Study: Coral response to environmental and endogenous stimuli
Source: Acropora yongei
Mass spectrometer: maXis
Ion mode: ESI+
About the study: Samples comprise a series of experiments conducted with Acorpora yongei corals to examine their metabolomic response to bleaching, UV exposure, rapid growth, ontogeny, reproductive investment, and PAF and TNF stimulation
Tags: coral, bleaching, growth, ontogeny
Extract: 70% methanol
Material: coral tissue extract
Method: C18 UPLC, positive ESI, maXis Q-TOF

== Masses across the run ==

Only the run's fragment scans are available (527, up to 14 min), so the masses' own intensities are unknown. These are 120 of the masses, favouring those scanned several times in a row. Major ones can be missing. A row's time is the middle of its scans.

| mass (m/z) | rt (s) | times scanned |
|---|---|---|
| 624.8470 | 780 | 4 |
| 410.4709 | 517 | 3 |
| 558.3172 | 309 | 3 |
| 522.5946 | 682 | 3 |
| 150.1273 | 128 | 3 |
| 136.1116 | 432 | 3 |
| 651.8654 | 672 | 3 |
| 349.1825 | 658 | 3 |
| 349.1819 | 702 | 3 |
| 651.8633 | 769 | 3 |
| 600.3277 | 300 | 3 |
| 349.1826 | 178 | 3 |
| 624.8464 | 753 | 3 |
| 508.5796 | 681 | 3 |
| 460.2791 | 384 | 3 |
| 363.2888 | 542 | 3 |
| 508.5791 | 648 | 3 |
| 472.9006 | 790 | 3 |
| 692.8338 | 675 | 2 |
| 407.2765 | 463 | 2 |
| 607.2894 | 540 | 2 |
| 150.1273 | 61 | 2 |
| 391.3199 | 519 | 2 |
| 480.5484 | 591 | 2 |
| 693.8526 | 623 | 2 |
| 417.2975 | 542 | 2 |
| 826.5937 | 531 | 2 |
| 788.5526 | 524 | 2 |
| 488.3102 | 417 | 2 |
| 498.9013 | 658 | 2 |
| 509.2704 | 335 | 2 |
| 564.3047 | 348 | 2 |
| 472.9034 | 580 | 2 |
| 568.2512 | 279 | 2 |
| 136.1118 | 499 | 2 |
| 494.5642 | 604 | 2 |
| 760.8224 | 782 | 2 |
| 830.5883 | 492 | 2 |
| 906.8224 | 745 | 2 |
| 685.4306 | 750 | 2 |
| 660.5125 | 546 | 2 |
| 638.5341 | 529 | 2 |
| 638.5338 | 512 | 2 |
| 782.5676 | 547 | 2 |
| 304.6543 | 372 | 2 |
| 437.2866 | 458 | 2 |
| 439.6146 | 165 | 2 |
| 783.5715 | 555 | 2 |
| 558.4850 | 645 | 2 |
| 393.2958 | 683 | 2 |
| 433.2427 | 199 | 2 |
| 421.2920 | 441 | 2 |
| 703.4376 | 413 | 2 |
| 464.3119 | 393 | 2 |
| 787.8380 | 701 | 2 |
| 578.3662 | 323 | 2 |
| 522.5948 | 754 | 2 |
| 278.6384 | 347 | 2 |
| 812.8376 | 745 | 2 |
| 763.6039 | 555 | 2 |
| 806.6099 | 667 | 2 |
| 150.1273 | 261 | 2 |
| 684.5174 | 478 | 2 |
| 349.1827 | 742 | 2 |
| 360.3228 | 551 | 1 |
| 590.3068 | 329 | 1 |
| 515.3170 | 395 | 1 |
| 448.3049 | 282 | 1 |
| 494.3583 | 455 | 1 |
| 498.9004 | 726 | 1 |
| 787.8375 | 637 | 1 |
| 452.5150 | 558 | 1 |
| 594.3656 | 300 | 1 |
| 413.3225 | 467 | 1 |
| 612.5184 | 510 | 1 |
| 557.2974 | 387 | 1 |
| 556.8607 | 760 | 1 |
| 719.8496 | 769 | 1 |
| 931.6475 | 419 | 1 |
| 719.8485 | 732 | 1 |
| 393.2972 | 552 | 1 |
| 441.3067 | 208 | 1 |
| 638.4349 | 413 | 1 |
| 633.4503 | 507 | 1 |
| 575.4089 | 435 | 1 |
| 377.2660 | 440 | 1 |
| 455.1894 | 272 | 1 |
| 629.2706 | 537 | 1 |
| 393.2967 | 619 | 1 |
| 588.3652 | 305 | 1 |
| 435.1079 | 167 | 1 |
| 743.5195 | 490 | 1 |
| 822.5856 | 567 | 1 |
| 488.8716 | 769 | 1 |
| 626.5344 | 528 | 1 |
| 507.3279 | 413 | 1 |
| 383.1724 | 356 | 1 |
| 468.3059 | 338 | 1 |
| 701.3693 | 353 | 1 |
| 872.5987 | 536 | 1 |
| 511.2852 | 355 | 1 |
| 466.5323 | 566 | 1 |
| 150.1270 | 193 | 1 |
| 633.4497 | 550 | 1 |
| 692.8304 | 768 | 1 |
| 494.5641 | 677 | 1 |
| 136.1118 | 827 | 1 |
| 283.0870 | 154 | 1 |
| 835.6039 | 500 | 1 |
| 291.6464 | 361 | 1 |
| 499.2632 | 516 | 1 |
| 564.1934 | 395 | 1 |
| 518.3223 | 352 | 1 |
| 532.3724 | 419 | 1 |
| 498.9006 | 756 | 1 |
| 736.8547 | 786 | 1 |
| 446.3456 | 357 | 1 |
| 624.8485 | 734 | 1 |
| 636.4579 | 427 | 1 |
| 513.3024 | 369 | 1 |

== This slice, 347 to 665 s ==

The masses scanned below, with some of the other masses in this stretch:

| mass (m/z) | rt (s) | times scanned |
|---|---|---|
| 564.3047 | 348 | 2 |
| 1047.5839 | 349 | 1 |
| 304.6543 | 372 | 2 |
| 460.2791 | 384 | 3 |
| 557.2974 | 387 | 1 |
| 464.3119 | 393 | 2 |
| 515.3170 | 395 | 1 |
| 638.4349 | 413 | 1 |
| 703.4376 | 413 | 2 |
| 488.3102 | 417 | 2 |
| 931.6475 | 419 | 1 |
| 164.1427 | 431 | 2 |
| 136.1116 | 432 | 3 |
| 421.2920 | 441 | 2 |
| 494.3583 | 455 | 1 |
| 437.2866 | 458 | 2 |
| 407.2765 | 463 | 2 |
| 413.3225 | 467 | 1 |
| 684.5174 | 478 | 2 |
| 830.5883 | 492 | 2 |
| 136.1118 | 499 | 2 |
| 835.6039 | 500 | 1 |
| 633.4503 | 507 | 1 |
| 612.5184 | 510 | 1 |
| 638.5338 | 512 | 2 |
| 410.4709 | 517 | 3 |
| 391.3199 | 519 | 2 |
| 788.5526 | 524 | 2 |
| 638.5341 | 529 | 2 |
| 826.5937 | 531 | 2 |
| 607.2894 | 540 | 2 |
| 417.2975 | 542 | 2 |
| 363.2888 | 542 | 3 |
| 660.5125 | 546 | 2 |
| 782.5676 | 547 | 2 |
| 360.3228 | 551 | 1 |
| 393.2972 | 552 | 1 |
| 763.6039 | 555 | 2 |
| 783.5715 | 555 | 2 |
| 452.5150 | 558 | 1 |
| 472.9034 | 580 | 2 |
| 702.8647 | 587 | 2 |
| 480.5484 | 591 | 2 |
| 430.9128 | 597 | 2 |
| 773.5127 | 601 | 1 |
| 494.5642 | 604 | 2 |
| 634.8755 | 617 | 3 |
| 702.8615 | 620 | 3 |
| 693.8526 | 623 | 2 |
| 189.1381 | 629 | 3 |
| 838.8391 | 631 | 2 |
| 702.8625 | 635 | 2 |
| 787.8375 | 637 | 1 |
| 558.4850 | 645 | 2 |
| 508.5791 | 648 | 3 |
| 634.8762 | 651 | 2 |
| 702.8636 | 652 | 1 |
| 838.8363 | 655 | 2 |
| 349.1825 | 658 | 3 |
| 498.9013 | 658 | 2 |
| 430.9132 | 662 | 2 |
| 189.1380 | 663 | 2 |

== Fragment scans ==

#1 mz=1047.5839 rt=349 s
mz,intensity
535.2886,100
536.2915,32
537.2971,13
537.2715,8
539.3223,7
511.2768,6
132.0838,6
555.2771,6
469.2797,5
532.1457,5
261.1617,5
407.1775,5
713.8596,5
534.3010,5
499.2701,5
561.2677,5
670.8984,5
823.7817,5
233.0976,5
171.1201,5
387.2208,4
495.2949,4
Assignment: Tentative composition C54H88NaO18+. Some main peaks are unassigned, so the spectrum may be mixed.

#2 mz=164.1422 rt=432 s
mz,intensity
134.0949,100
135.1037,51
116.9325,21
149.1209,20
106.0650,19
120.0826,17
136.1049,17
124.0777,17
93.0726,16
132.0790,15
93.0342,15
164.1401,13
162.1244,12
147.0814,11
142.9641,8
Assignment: Peaks explained: 134.0949 C9H12N+, 106.0650 C7H8N+. Tentative composition C11H18N+. Estimated probability 0.76.

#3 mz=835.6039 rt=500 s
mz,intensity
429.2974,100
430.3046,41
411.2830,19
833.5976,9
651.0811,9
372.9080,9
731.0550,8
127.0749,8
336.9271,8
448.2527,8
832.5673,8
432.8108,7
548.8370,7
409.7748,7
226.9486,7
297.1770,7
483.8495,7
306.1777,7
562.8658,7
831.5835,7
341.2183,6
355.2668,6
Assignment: Tentative composition C47H84N2O8P+. Another ion of the same compound would help confirm this. Estimated probability 0.56.

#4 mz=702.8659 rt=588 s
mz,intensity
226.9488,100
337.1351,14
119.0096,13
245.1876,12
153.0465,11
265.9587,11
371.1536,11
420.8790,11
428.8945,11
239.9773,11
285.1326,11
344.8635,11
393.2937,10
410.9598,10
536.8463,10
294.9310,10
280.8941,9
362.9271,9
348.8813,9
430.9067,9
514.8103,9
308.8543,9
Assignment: Likely salt cluster ion. This scan alone may not settle the call. Estimated probability 0.75.

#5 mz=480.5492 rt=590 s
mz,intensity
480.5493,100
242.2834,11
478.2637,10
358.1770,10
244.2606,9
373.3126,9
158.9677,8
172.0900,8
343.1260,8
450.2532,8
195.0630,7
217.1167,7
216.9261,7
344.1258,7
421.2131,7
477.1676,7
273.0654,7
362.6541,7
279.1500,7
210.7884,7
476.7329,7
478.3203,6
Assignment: Tentative composition C33H70N+.

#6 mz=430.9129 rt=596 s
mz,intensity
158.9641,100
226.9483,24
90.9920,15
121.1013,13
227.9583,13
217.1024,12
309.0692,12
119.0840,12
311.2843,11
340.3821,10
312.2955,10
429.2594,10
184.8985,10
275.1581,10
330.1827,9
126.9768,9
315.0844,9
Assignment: Likely salt cluster ion. This scan alone may not settle the call. Estimated probability 0.71.

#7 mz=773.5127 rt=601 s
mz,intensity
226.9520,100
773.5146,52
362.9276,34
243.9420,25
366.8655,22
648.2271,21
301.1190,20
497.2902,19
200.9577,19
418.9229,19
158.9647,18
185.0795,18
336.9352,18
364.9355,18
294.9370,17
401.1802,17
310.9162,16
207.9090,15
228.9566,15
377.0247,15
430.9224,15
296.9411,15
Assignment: Tentative composition C43H75NaO8P+. Another ion of the same compound would help confirm this. Some main peaks are unassigned, so the spectrum may be mixed.

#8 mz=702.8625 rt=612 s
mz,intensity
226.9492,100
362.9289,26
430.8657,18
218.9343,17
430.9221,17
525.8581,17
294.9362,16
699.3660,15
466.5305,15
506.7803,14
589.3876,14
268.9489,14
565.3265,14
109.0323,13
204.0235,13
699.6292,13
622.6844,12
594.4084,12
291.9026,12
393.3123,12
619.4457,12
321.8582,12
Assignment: Likely salt cluster ion. This scan alone may not settle the call. Estimated probability 0.76.

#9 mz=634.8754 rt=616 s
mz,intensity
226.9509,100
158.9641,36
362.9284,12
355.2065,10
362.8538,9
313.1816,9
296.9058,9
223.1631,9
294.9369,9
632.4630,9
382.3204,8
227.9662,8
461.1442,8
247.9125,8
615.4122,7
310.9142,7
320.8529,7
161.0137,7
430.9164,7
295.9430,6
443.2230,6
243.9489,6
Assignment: Likely salt cluster ion. This scan alone may not settle the call. Estimated probability 0.73.

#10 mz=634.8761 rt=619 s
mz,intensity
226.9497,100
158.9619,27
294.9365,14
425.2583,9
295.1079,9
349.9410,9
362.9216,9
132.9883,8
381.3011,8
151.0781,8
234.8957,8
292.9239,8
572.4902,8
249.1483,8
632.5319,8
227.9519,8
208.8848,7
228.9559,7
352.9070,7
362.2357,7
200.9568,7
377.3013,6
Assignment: Likely salt cluster ion. This scan alone may not settle the call. Estimated probability 0.74.

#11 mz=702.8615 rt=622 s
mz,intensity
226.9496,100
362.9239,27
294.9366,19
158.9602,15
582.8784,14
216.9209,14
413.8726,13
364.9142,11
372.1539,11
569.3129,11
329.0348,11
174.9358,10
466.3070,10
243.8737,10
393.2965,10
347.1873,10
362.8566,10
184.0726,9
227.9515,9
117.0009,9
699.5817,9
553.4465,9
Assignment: Likely salt cluster ion. This scan alone may not settle the call. Estimated probability 0.80.

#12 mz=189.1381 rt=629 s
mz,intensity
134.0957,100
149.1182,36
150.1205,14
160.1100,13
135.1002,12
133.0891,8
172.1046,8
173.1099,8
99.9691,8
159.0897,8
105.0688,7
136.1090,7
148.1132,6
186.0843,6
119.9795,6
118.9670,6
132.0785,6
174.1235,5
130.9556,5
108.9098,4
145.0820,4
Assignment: Tentative composition C12H17N2+. Estimated probability 0.55.

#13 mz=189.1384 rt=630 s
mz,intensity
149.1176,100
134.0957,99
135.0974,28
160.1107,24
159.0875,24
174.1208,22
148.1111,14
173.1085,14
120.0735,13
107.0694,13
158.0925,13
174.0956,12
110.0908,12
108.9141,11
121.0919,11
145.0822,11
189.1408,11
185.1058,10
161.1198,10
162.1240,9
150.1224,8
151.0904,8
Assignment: Tentative composition C12H17N2+. This scan alone may not settle the call. Some main peaks are unassigned, so the spectrum may be mixed.

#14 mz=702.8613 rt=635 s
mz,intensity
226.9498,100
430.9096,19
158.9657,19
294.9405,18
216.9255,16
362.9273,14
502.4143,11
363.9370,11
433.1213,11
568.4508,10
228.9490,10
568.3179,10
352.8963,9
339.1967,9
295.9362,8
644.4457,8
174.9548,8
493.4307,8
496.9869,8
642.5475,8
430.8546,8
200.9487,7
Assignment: Likely salt cluster ion. This scan alone may not settle the call. Estimated probability 0.79.

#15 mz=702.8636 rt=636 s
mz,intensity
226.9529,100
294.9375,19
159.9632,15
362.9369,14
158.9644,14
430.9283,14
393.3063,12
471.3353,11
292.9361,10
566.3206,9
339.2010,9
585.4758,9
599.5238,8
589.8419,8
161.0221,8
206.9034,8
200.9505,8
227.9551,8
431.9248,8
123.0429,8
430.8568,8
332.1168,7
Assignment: Likely salt cluster ion. This scan alone may not settle the call. Estimated probability 0.77.

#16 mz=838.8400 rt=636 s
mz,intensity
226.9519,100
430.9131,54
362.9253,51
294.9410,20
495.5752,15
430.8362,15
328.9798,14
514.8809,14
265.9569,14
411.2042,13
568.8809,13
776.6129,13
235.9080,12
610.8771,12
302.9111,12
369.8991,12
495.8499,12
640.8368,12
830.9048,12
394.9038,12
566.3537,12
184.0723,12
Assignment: Likely salt cluster ion. This scan alone may not settle the call. Estimated probability 0.69.

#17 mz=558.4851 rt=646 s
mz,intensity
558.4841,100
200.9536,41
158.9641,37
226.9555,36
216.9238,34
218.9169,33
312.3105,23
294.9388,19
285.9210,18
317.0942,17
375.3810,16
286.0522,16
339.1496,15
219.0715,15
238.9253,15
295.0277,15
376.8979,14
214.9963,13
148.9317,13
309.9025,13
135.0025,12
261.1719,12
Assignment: Tentative composition C34H65NNaO3+. Another ion of the same compound would help confirm this. Some main peaks are unassigned, so the spectrum may be mixed.

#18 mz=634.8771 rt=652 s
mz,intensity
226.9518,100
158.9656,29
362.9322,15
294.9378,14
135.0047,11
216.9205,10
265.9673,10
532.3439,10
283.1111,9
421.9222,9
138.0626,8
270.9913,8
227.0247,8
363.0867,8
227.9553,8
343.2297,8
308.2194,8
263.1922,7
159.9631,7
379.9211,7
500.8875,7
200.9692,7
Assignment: Likely salt cluster ion. This scan alone may not settle the call. Estimated probability 0.78.

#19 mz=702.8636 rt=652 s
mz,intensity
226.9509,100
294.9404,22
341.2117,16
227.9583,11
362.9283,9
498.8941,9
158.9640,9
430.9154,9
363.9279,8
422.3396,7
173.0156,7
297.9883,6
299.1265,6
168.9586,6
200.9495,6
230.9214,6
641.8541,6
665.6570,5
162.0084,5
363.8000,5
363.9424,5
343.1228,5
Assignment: Likely salt cluster ion. This scan alone may not settle the call. Estimated probability 0.80.

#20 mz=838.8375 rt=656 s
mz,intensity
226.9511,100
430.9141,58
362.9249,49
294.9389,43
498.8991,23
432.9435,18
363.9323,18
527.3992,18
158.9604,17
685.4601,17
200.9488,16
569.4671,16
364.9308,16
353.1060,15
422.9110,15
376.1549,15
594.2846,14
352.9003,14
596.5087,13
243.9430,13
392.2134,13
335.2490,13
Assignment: Likely salt cluster ion. This scan alone may not settle the call. Estimated probability 0.72.

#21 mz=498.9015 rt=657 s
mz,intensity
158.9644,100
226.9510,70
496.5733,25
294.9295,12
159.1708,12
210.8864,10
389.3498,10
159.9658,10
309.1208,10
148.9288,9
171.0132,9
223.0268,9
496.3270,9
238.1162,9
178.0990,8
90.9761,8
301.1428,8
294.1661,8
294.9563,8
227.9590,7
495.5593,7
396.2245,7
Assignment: Likely salt cluster ion. This scan alone may not settle the call. Estimated probability 0.69.

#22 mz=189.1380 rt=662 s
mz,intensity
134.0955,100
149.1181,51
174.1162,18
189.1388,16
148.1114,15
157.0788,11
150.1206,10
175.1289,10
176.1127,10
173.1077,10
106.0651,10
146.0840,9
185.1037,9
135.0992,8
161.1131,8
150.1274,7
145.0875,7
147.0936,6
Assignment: Fragment formulas: 173.1077 C11H13N2+, 148.1114 C10H14N+, 134.0955 C9H12N+, 106.0651 C7H8N+. Tentative composition C12H17N2+. Estimated probability 0.50.

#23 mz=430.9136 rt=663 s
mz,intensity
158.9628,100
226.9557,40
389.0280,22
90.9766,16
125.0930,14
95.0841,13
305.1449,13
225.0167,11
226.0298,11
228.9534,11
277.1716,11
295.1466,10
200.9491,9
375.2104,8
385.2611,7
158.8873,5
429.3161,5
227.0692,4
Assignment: Likely salt cluster ion. This scan alone may not settle the call. Estimated probability 0.68.

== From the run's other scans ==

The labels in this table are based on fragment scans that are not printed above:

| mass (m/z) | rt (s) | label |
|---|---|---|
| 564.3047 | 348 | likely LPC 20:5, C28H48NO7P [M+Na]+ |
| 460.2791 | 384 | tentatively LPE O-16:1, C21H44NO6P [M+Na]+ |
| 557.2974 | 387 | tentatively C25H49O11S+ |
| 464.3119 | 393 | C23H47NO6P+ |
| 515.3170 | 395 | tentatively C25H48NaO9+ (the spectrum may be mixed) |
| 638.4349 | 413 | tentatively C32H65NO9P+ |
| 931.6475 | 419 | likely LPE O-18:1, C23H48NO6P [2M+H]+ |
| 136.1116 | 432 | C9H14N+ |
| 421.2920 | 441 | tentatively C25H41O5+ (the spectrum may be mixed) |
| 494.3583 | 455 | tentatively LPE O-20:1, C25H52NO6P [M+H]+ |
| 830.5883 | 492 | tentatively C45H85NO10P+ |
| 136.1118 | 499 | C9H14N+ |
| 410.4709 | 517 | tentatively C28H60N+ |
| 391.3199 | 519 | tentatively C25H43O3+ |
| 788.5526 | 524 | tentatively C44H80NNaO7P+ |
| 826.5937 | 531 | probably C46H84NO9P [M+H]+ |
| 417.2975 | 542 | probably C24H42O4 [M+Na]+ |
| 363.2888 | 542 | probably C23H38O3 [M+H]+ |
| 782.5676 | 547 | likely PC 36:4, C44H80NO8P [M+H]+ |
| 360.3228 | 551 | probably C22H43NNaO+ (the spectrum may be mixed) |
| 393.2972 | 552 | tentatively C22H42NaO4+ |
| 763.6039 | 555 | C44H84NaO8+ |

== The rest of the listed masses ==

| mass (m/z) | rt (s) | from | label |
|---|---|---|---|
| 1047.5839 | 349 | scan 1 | tentatively C54H88NaO18+ (the spectrum may be mixed) |
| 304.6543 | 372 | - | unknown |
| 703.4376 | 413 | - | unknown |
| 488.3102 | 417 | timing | probably [M+Na]+ of the molecule that gives 931.6475 (likely LPE O-18:1) |
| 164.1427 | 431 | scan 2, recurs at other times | tentatively C11H18N+ (perhaps background, or a peak's tail) |
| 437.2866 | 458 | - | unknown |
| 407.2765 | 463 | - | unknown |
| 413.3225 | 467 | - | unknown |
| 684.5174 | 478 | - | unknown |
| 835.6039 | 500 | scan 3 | tentatively C47H84N2O8P+ |
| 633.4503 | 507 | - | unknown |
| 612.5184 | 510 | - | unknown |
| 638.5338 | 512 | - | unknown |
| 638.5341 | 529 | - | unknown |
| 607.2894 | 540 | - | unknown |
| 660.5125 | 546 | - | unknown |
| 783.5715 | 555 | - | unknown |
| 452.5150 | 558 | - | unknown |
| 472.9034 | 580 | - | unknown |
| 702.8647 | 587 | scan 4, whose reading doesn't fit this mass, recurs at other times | unknown (perhaps background, or a peak's tail) |
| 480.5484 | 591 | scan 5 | tentatively C33H70N+ |
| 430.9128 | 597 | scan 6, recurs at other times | probably a salt cluster ion (perhaps background, or a peak's tail) |
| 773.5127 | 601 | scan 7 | tentatively C43H75NaO8P+ (the spectrum may be mixed) |
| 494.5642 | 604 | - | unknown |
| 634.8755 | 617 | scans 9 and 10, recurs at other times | probably a salt cluster ion (perhaps background, or a peak's tail) |
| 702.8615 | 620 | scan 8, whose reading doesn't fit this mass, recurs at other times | unknown (perhaps background, or a peak's tail) |
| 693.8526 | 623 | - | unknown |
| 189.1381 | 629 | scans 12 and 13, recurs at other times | tentatively C12H17N2+ (perhaps background, or a peak's tail) |
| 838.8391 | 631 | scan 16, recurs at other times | probably a salt cluster ion (perhaps background, or a peak's tail) |
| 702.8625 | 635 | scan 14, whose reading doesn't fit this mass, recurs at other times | unknown (perhaps background, or a peak's tail) |
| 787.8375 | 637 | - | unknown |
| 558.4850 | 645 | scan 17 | tentatively C34H65NNaO3+ (the spectrum may be mixed) |
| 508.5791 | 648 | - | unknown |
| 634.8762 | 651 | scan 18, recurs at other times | probably a salt cluster ion (perhaps background, or a peak's tail) |
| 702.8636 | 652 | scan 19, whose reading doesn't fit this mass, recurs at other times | unknown (perhaps background, or a peak's tail) |
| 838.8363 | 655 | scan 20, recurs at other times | probably a salt cluster ion (perhaps background, or a peak's tail) |
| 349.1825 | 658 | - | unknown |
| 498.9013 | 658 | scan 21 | probably a salt cluster ion |
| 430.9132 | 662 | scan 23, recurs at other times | probably a salt cluster ion (perhaps background, or a peak's tail) |
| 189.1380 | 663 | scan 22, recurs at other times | tentatively C12H17N2+ (perhaps background, or a peak's tail) |

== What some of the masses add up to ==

- At 419 s, 2 masses probably come from one molecule, likely LPE O-18:1 (C23H48NO6P): 931.6475 [2M+H]+ and 488.3102 [M+Na]+.